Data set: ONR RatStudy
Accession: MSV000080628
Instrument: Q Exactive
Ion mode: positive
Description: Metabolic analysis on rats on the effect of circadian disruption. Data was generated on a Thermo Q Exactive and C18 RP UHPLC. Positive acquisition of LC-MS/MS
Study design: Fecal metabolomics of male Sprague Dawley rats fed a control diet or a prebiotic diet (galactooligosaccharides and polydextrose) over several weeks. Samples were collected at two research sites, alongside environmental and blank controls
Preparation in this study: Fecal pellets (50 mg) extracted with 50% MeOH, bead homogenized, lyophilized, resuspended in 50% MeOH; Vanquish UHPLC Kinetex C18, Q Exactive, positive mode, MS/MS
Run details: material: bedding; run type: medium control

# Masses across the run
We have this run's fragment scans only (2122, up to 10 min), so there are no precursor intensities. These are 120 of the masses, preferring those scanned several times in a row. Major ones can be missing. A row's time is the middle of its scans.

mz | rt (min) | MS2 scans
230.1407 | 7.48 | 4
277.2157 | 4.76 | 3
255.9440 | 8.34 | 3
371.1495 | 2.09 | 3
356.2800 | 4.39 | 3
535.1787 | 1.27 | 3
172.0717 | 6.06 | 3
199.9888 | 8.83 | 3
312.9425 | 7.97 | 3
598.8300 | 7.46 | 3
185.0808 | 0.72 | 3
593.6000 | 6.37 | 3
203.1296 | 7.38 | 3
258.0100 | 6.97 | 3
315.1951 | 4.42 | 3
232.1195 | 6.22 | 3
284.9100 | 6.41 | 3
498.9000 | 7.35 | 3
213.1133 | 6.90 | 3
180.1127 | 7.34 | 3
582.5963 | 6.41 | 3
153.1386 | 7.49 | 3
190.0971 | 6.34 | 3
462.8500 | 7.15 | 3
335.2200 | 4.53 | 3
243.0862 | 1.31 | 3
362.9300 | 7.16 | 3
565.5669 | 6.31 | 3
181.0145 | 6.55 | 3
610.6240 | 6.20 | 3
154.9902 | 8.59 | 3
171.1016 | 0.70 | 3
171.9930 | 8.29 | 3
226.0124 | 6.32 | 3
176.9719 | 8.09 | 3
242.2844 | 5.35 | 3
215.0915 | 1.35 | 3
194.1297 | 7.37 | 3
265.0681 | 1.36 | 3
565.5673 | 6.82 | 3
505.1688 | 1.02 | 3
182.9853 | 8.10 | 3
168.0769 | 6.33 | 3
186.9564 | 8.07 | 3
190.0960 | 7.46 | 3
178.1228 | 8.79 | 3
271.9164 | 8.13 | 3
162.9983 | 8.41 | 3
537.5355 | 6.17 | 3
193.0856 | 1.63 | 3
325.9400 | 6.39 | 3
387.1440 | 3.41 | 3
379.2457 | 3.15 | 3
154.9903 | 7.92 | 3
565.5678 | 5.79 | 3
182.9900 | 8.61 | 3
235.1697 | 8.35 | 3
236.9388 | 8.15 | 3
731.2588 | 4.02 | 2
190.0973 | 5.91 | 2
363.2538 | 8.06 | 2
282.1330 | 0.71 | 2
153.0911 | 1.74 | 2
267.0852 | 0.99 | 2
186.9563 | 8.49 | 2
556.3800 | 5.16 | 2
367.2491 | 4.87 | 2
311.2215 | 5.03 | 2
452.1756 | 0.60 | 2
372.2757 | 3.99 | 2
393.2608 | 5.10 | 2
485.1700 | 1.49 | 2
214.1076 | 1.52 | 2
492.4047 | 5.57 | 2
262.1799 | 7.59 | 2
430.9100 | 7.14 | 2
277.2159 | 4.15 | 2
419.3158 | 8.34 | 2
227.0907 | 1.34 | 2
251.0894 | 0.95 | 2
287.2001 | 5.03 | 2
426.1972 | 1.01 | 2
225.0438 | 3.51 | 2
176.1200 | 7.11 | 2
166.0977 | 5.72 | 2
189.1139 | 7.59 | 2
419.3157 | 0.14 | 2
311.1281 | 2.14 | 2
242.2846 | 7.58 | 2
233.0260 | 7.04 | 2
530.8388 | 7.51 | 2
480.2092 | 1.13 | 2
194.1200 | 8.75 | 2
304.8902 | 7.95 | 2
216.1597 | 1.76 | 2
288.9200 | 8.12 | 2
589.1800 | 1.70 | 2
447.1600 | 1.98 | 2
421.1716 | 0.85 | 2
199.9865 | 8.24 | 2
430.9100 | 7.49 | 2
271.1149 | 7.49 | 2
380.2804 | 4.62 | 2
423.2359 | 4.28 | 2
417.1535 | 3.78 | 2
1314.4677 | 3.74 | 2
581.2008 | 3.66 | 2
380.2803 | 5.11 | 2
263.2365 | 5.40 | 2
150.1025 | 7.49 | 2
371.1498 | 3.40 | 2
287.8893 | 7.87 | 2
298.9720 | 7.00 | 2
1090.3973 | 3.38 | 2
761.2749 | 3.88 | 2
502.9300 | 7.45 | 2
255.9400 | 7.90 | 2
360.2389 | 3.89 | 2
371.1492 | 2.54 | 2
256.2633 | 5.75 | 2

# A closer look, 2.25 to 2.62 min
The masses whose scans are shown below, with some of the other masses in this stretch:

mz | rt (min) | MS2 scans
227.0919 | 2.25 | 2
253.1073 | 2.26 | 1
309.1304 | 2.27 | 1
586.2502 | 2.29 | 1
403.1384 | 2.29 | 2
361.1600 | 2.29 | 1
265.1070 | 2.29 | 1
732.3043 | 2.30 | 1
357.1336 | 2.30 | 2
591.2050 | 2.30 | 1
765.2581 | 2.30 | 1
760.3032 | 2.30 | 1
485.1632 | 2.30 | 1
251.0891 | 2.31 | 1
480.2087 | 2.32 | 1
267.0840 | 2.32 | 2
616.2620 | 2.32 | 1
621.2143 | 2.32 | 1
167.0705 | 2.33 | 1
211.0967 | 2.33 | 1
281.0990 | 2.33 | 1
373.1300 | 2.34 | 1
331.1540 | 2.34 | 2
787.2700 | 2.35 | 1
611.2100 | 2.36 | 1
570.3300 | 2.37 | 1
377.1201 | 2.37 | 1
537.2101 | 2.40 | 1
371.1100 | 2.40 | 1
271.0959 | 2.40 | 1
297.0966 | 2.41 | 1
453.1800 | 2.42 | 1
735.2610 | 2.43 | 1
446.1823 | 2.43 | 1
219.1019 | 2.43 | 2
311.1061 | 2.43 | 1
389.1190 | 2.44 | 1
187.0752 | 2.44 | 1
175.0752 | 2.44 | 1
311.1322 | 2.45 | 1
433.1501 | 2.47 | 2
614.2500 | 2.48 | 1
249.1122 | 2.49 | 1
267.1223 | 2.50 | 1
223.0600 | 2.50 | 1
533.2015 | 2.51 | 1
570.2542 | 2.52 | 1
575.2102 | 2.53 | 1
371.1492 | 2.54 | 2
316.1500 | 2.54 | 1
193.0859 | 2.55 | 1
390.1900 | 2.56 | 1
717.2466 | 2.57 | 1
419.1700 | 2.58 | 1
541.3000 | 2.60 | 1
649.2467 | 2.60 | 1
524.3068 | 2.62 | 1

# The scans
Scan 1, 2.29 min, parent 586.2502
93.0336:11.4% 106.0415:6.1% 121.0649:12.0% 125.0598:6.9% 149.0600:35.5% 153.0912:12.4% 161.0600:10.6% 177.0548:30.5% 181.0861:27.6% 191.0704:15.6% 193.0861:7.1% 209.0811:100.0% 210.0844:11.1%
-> [M+NH4]+ of C27H36O13; a weak lead is Citrusin B, COc1cc(C(O)C(CO)Oc2c(OC)cc(C=CCO)cc2OC)ccc1OC1OC(CO)C(O)C(O)C1O or something close to it.
Peak assignments: 93.0336 C6H5O+; 121.0649 C8H9O+; 125.0598 C7H9O2+; 149.0600 C9H9O2+; 153.0912 C9H13O2+; 161.0600 C10H9O2+; 177.0548 C10H9O3+; 181.0861 C10H13O3+; 191.0704 C11H11O3+; 193.0861 C11H13O3+; 209.0811 C11H13O4+
Ranked candidates for C27H36O13 [M+NH4]+: 30% Citrusin B, COc1cc(C(O)C(CO)Oc2c(OC)cc(C=CCO)cc2OC)ccc1OC1OC(CO)C(O)C(O)C1O; 11% Guaiacylglycerol beta-sinapyl ether 7-O-glucoside, COc1cc(C(OC2OC(CO)C(O)C(O)C2O)C(CO)Oc2c(OC)cc(C=CCO)cc2OC)ccc1O; 3% COc1cc(C(O)C(CO)Oc2c(OC)cc(C=CCOC3OC(CO)C(O)C(O)C3O)cc2OC)ccc1O; 56% none of these

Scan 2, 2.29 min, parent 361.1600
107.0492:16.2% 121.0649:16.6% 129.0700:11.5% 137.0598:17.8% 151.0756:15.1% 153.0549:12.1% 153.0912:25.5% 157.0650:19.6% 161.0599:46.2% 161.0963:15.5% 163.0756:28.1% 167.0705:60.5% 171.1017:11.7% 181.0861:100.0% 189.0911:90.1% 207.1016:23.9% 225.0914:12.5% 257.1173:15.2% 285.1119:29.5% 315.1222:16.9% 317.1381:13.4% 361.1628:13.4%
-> Likely calcium adduct ion: CaC15H31NO4S+.

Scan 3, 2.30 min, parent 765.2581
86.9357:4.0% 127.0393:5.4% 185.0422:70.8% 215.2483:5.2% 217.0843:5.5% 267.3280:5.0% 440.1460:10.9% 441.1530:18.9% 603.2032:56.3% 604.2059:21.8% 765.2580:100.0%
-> [M+Na]+ of C34H46O18; probably Eleutheroside E, COc1cc(C2OCC3C(c4cc(OC)c(OC5OC(CO)C(O)C(O)C5O)c(OC)c4)OCC23)cc(OC)c1OC1OC(CO)C(O)C(O)C1O or a near isomer.
Peak assignments: 127.0393 C6H7O3+; 185.0422 C6H10NaO5+; 217.0843 C11H14NaO3+; 441.1530 C22H26NaO8+; 603.2032 C28H36NaO13+ loss of C6H10O5; 765.2580 precursor

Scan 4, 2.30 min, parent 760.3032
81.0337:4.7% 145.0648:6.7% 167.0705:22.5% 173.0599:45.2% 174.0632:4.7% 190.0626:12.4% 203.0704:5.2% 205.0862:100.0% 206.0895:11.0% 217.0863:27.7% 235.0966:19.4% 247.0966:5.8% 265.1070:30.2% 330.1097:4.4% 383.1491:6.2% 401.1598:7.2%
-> Appears at about the same time as scan 3, and the two masses fit one molecule, C34H46O18, as [M+Na]+ there and [M+NH4]+ here. [M+NH4]+, C34H46O18, COc1cc(C2OCC3C(c4cc(OC)c(OC5OC(CO)C(O)C(O)C5O)c(OC)c4)OCC23)cc(OC)c1OC1OC(CO)C(O)C(O)C1O, Eleutheroside E [level 2] No standard was run, so an isomer is possible.
Peak assignments: 81.0337 C5H5O+; 145.0648 C10H9O+; 167.0705 C9H11O3+; 173.0599 C11H9O2+; 190.0626 C11H10O3+•; 203.0704 C12H11O3+; 205.0862 C12H13O3+; 217.0863 C13H13O3+; 235.0966 C13H15O4+; 247.0966 C14H15O4+; 265.1070 C14H17O5+; 383.1491 C22H23O6+; 401.1598 C22H25O7+

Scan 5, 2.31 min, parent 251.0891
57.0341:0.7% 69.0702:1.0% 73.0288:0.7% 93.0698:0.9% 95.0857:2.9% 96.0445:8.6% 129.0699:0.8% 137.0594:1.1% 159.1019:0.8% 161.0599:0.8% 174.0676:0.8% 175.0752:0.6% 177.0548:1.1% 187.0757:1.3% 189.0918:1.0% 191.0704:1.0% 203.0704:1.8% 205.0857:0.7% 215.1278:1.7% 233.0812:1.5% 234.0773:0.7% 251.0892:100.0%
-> Composition C11H16NaO5+; not identified further. This ion alone may not settle the call.

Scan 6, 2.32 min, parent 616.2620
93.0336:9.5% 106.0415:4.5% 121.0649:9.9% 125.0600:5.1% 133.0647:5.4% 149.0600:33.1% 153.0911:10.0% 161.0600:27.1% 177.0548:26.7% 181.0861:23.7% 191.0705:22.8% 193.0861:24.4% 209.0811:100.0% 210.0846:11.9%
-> [M+NH4]+ of C28H38O14; a weak lead is COc1cc(C=CCO)cc(OC)c1OC(CO)C(O)c1cc(OC)c(OC2OC(CO)C(O)C(O)C2O)c(OC)c1 or something close to it. Likely class: Lignan glycosides.
Peak assignments: 93.0336 C6H5O+; 121.0649 C8H9O+; 125.0600 C7H9O2+; 133.0647 C9H9O+; 149.0600 C9H9O2+; 153.0911 C9H13O2+; 161.0600 C10H9O2+; 177.0548 C10H9O3+; 181.0861 C10H13O3+; 191.0705 C11H11O3+; 193.0861 C11H13O3+; 209.0811 C11H13O4+
Ranked candidates for C28H38O14 [M+NH4]+: 11% COc1cc(C=CCO)cc(OC)c1OC(CO)C(O)c1cc(OC)c(OC2OC(CO)C(O)C(O)C2O)c(OC)c1; 9% COc1cc(C(O)C(COC2OC(CO)C(O)C(O)C2O)Oc2c(OC)cc(C=CCO)cc2OC)cc(OC)c1O; 4% COc1cc(C(O)C(CO)Oc2c(OC)cc(C=CCOC3OC(CO)C(O)C(O)C3O)cc2OC)cc(OC)c1O; 3% COc1cc(C(O)C(COC2C(O)OC(CO)C(O)C2O)Oc2c(OC)cc(C=CCO)cc2OC)cc(OC)c1O; 73% none of these

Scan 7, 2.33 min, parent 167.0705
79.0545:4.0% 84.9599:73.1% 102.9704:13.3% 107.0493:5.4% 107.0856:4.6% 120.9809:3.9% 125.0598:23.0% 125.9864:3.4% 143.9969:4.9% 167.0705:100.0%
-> Composition C9H11O3+; not identified further.

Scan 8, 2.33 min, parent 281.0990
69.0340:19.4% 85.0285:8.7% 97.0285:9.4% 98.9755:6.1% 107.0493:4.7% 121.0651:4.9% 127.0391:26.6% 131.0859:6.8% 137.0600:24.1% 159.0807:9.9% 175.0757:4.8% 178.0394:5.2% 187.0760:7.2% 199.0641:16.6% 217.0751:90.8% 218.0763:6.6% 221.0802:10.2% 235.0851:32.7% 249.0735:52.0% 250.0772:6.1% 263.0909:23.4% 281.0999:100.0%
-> Neutral losses: CH4O to 249.0735. Fragments with one fitting formula: 131.0859 C10H11+, 121.0651 C8H9O+, 85.0285 C4H5O2+, 69.0340 C4H5O+. No confident formula. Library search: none.

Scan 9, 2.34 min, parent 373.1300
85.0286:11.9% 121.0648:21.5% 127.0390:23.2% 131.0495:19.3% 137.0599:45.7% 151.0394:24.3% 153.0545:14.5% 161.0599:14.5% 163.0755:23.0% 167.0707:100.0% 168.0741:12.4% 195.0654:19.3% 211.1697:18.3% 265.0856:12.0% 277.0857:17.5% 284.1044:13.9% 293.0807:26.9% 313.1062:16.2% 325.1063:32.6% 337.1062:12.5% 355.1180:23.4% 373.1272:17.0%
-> Ranked ion formulas (unconfirmed): C20H21O7+, score 0.71. If right, neutral C20H20O7, [M+H]+. Assuming C20H21O7+: peaks explained: 355.1180 C20H19O6+, 337.1062 C20H17O5+, 325.1063 C19H17O5+, 313.1062 C18H17O5+, 293.0807 C18H13O4+, 277.0857 C18H13O3+, 265.0856 C17H13O3+, 195.0654 C10H11O4+, 167.0707 C9H11O3+, 163.0755 C10H11O2+, 161.0599 C10H9O2+, 153.0545 C8H9O3+, 151.0394 C8H7O3+, 137.0599 C8H9O2+, 131.0495 C9H7O+, 127.0390 C6H7O3+, 121.0648 C8H9O+, 85.0286 C4H5O2+. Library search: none.

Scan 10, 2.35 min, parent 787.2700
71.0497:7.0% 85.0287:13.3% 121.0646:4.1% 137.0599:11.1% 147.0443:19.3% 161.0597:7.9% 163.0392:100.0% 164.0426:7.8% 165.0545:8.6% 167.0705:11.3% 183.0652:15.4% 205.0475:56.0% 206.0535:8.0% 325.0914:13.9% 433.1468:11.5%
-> Fragments with one fitting formula: 85.0287 C4H5O2+, 71.0497 C4H7O+. No confident formula. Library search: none.

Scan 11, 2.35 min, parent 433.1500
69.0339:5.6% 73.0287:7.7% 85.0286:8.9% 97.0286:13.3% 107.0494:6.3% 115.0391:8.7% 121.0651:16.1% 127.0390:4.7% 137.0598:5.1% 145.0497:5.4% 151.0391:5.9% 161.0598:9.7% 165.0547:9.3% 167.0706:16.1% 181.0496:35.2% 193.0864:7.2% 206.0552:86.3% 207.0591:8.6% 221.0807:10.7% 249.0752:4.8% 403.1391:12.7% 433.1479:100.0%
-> Ion C22H25O9+, likely [M+H]+ of C22H24O9; structure open. This scan alone may not settle the call.
Peak assignments: 69.0339 C4H5O+; 73.0287 C3H5O2+; 85.0286 C4H5O2+; 97.0286 C5H5O2+; 107.0494 C7H7O+; 115.0391 C5H7O3+; 121.0651 C8H9O+; 127.0390 C6H7O3+; 137.0598 C8H9O2+; 145.0497 C6H9O4+; 151.0391 C8H7O3+; 161.0598 C10H9O2+; 165.0547 C9H9O3+; 167.0706 C9H11O3+; 181.0496 C9H9O4+; 193.0864 C11H13O3+; 221.0807 C12H13O4+; 249.0752 C13H13O5+ loss of C9H12O4; 403.1391 C21H23O8+ loss of CH2O; 433.1479 precursor
Ranked candidates for C22H24O9 [M+H]+: 15% C=C(C(=O)c1cc(OC)c(O)c(OC)c1)C(CO)C(=O)c1cc(OC)c(O)c(OC)c1; 8% COc1cc(C2OC(=O)C3C(c4cc(OC)c(O)c(OC)c4)OCC23)cc(OC)c1O (in silico); 77% none of these

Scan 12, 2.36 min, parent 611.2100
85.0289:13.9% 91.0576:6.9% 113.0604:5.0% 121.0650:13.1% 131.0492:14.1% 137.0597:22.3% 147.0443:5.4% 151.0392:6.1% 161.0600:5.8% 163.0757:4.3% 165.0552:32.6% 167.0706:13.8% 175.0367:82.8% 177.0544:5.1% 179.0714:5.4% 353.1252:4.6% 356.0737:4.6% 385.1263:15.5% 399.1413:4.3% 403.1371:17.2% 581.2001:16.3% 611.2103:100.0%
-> Neutral losses: CH2O to 581.2001. Fragments with one fitting formula: 113.0604 C6H9O2+, 85.0289 C4H5O2+. Ranked ion formulas (unconfirmed): C25H40O15P+, score 0.35; C30H36NaO12+, score 0.12. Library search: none.

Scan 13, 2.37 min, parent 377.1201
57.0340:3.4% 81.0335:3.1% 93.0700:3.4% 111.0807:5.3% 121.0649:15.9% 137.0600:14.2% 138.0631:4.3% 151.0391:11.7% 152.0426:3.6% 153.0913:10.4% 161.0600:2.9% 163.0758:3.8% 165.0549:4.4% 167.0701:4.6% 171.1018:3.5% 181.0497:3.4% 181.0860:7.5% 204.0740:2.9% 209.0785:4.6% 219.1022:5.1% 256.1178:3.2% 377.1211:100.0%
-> Tentative composition C17H22NaO8+. This ion alone may not settle the call.
Peak assignments: 57.0340 C3H5O+; 81.0335 C5H5O+; 93.0700 C7H9+; 111.0807 C7H11O+; 121.0649 C8H9O+; 137.0600 C8H9O2+; 151.0391 C8H7O3+; 153.0913 C9H13O2+; 161.0600 C10H9O2+; 163.0758 C10H11O2+; 165.0549 C9H9O3+; 167.0701 C9H11O3+; 171.1018 C9H15O3+; 181.0497 C9H9O4+ loss of C8H13NaO4; 181.0860 C10H13O3+ loss of C7H9NaO5; 209.0785 C9H14NaO4+ loss of C8H8O4; 219.1022 C13H15O3+ loss of C4H7NaO5; 377.1211 precursor

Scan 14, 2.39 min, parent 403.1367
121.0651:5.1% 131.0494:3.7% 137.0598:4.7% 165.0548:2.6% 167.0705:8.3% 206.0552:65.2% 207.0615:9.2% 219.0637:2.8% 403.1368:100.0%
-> [M+Na]+ of C19H24O8; a weak lead is COc1cc(C(O)C(CO)Oc2c(OC)cc(CO)cc2OC)ccc1O or something close to it. Likely class: Dibenzylbutane lignans.
Peak assignments: 121.0651 C8H9O+; 131.0494 C9H7O+; 137.0598 C8H9O2+; 165.0548 C9H9O3+; 167.0705 C9H11O3+; 206.0552 C9H11NaO4+•; 219.0637 C10H12NaO4+ loss of C9H12O4; 403.1368 precursor
Ranked candidates for C19H24O8 [M+Na]+: 39% COc1cc(C(O)C(CO)Oc2c(OC)cc(CO)cc2OC)ccc1O; 61% none of these

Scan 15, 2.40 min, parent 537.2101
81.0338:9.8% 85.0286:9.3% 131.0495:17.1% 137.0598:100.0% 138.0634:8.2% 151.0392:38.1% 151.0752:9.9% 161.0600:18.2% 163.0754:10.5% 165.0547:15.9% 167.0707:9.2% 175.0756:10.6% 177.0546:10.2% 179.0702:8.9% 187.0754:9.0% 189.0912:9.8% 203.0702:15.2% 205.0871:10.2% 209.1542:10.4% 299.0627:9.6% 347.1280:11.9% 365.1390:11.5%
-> Ion C30H33O9+, likely [M+H]+ of C30H32O9; structure open.
Peak assignments: 81.0338 C5H5O+; 85.0286 C4H5O2+; 131.0495 C9H7O+; 137.0598 C8H9O2+; 151.0392 C8H7O3+; 151.0752 C9H11O2+; 161.0600 C10H9O2+; 163.0754 C10H11O2+; 165.0547 C9H9O3+; 167.0707 C9H11O3+; 175.0756 C11H11O2+; 177.0546 C10H9O3+; 179.0702 C10H11O3+; 187.0754 C12H11O2+; 189.0912 C12H13O2+; 203.0702 C12H11O3+; 205.0871 C12H13O3+; 209.1542 C13H21O2+; 347.1280 C22H19O4+ loss of C8H14O5; 365.1390 C22H21O5+ loss of C8H12O4

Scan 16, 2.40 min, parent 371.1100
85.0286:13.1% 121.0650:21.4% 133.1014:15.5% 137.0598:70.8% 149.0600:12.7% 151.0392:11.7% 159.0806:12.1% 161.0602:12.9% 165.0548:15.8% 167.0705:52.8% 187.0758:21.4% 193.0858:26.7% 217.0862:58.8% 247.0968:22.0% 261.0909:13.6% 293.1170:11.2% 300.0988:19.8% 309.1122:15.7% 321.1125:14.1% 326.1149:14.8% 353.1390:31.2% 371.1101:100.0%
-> Ion C18H20NaO7+, likely [M+Na]+ of C18H20O7; structure open.
Peak assignments: 85.0286 C4H5O2+; 121.0650 C8H9O+; 133.1014 C10H13+; 137.0598 C8H9O2+; 149.0600 C9H9O2+; 151.0392 C8H7O3+; 159.0806 C11H11O+; 161.0602 C10H9O2+; 165.0548 C9H9O3+; 167.0705 C9H11O3+; 187.0758 C12H11O2+ loss of C6H9NaO5; 193.0858 C11H13O3+ loss of C7H7NaO4; 217.0862 C13H13O3+ loss of C5H7NaO4; 247.0968 C14H15O4+ loss of C4H5NaO3; 371.1101 precursor

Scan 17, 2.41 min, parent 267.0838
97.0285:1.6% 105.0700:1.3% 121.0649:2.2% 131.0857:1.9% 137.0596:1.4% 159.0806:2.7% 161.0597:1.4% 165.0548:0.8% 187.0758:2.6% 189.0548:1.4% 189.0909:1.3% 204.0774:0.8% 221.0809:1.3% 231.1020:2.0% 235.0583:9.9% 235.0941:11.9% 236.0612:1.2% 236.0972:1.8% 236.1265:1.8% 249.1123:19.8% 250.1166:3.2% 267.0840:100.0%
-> Tentative composition C11H16NaO6+.

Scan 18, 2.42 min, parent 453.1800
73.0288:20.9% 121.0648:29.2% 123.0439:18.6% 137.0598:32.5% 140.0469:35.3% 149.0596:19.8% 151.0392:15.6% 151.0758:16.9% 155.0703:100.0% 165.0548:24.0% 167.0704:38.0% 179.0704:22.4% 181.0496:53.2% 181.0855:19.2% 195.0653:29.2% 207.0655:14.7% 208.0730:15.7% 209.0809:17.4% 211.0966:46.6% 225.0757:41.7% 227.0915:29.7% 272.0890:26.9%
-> Fragments with one fitting formula: 73.0288 C3H5O2+. Ranked ion formulas (unconfirmed): C19H33O10S+, score 0.36. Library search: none.

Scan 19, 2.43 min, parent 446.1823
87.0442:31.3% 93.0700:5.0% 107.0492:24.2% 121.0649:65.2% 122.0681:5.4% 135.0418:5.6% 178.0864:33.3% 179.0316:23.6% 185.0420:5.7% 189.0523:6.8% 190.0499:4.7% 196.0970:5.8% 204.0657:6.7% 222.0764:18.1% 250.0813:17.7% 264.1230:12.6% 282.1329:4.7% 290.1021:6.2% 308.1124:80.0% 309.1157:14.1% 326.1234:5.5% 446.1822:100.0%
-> Fragments with one fitting formula: 93.0700 C7H9+, 87.0442 C4H7O2+. No confident formula. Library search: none.

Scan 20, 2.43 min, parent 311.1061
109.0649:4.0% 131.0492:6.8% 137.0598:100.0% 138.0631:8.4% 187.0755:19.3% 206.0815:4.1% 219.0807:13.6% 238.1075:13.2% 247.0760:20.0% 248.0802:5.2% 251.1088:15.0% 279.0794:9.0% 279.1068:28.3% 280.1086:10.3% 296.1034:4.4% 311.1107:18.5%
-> Likely calcium adduct ion: CaC16H19N2O2+.

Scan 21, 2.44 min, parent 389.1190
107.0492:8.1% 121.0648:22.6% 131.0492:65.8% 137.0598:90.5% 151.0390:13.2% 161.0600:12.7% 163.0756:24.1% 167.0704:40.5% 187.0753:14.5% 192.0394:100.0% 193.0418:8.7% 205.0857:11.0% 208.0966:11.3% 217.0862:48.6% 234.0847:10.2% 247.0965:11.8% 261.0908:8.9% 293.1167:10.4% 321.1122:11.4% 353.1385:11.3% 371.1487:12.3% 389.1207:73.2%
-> Ion C18H22NaO8+, likely [M+Na]+ of C18H22O8; structure open. This scan alone may not settle the call.
Peak assignments: 107.0492 C7H7O+; 121.0648 C8H9O+; 131.0492 C9H7O+; 137.0598 C8H9O2+; 151.0390 C8H7O3+; 161.0600 C10H9O2+; 163.0756 C10H11O2+; 167.0704 C9H11O3+; 187.0753 C12H11O2+; 192.0394 C8H9NaO4+•; 205.0857 C12H13O3+ loss of C6H9NaO5; 217.0862 C13H13O3+ loss of C5H9NaO5; 247.0965 C14H15O4+ loss of C4H7NaO4; 293.1167 C17H18NaO3+ loss of CH4O5; 389.1207 precursor
Ranked candidates for C18H22O8 [M+Na]+: 11% COc1cc(C(O)C(CO)Oc2c(OC)cc(O)cc2OC)ccc1O; 89% none of these

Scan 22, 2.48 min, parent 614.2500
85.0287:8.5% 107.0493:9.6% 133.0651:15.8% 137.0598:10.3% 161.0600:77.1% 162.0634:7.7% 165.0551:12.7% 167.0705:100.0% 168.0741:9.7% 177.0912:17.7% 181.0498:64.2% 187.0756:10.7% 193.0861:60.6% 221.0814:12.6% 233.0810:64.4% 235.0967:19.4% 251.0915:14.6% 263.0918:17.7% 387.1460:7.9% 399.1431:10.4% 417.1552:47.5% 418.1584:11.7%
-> Fragments with one fitting formula: 85.0287 C4H5O2+. No confident formula. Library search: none.

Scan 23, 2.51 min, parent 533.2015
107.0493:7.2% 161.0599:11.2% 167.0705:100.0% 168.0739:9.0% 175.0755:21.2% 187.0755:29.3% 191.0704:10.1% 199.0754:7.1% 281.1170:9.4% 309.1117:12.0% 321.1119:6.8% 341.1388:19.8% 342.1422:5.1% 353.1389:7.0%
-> [M+H-H2O]+ of C27H34O12; a weak lead is COc1cc(C2Oc3c(OC)cc(C=CCO)cc3C2COC2OC(CO)C(O)C(O)C2O)cc(OC)c1O or something close to it.
Peak assignments: 107.0493 C7H7O+; 161.0599 C10H9O2+; 167.0705 C9H11O3+; 175.0755 C11H11O2+; 187.0755 C12H11O2+; 191.0704 C11H11O3+; 199.0754 C13H11O2+; 281.1170 C18H17O3+; 309.1117 C19H17O4+; 321.1119 C20H17O4+; 341.1388 C20H21O5+ loss of C7H12O6; 353.1389 C21H21O5+ loss of C6H12O6

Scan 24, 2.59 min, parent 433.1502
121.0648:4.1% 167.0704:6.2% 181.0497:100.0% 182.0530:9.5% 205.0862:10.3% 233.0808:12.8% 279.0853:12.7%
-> Ion C22H25O9+, likely [M+H]+ of C22H24O9; structure open.
Peak assignments: 121.0648 C8H9O+; 167.0704 C9H11O3+; 181.0497 C9H9O4+; 205.0862 C12H13O3+; 233.0808 C13H13O4+; 279.0853 C14H15O6+ loss of C8H10O3
Ranked candidates for C22H24O9 [M+H]+: 9% COc1cc(CC2C(=O)OCC2C(=O)c2cc(OC)c(O)c(OC)c2)cc(OC)c1O (in silico); 5% COc1cc(C2OC(=O)C3C(c4cc(OC)c(O)c(OC)c4)OCC23)cc(OC)c1O (in silico); 3% C=C(C(=O)c1cc(OC)c(O)c(OC)c1)C(CO)C(=O)c1cc(OC)c(O)c(OC)c1; 83% none of these

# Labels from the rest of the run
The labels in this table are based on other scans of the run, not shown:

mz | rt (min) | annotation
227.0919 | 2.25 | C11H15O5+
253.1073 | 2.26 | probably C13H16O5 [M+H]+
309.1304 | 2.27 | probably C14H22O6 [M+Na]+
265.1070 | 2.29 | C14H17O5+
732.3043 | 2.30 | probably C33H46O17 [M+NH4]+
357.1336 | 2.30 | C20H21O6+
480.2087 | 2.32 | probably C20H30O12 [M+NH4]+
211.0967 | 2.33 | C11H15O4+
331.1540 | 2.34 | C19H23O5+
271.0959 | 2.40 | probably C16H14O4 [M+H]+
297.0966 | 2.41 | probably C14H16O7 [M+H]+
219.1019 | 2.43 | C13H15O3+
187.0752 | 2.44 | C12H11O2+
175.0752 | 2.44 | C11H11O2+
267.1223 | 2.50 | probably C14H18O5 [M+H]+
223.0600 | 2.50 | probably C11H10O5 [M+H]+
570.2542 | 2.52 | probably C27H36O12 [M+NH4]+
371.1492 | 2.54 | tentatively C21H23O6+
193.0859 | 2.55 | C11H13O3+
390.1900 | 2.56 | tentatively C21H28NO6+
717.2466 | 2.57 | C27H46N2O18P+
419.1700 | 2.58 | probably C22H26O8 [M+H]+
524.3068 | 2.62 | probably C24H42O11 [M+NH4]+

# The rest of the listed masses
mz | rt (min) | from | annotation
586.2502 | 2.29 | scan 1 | tentatively Citrusin B or an isomer, C27H36O13 [M+NH4]+
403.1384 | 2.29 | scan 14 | tentatively COc1cc(C(O)C(CO)Oc2c(OC)cc(CO)cc2OC)ccc1O or an isomer, C19H24O8 [M+Na]+
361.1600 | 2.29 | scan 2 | probably a calcium adduct ion
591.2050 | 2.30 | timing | probably [M+Na]+ of the molecule that gives 586.2502 (tentatively Citrusin B or an isomer)
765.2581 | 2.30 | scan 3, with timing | probably [M+Na]+ of the molecule that gives 760.3032 (putatively Eleutheroside E or an isomer)
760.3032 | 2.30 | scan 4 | putatively Eleutheroside E or an isomer, C34H46O18 [M+NH4]+
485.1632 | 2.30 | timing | probably [M+Na]+ of the molecule that gives 480.2087 (C20H30O12)
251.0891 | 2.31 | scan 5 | probably C11H16NaO5+
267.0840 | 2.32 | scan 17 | tentatively C11H16NaO6+
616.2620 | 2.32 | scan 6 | tentatively COc1cc(C=CCO)cc(OC)c1OC(CO)C(O)c1cc(OC)c(OC2OC(CO)C(O)C(O)C2O)c(OC)c1 or an isomer, C28H38O14 [M+NH4]+
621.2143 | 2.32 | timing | probably [M+Na]+ of the molecule that gives 616.2620 (C28H38O14)
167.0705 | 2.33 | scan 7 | probably C9H11O3+
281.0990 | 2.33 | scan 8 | unassigned
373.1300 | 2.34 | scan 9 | unassigned
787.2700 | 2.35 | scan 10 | unassigned
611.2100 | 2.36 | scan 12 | unassigned
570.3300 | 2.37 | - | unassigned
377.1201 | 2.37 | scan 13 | tentatively C17H22NaO8+
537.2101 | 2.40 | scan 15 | probably C30H32O9 [M+H]+
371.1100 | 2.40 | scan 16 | probably C18H20O7 [M+Na]+
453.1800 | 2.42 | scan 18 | unassigned
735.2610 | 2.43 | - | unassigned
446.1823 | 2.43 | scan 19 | unassigned
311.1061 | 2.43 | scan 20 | probably a calcium adduct ion
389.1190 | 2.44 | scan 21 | probably C18H22O8 [M+Na]+
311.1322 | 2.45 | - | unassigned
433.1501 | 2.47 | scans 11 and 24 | probably C22H24O9 [M+H]+
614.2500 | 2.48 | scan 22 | unassigned
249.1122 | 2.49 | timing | probably [M+H-H2O]+ of the molecule that gives 267.1223 (C14H18O5)
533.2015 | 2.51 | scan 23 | tentatively COc1cc(C2Oc3c(OC)cc(C=CCO)cc3C2COC2OC(CO)C(O)C(O)C2O)cc(OC)c1O or an isomer, C27H34O12 [M+H-H2O]+
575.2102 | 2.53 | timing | probably [M+Na]+ of the molecule that gives 570.2542 (C27H36O12)
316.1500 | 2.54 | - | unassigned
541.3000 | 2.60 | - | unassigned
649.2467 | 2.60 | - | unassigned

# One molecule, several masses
- At 2.29 min, 2 masses probably come from one molecule, tentatively Citrusin B or an isomer (C27H36O13): 586.2502 [M+NH4]+ and 591.2050 [M+Na]+.
- At 2.30 min, 2 masses probably come from one molecule, putatively Eleutheroside E or an isomer (C34H46O18): 760.3032 [M+NH4]+ and 765.2581 [M+Na]+.
- At 2.32 min, 2 masses probably come from one molecule, C20H30O12: 480.2087 [M+NH4]+ and 485.1632 [M+Na]+.
- At 2.32 min, 2 masses probably come from one molecule, tentatively COc1cc(C=CCO)cc(OC)c1OC(CO)C(O)c1cc(OC)c(OC2OC(CO)C(O)C(O)C2O)c(OC)c1 or an isomer (C28H38O14): 616.2620 [M+NH4]+ and 621.2143 [M+Na]+.
- At 2.50 min, 2 masses probably come from one molecule, C14H18O5: 267.1223 [M+H]+ and 249.1122 [M+H-H2O]+.
- At 2.52 min, 2 masses probably come from one molecule, C27H36O12: 570.2542 [M+NH4]+ and 575.2102 [M+Na]+.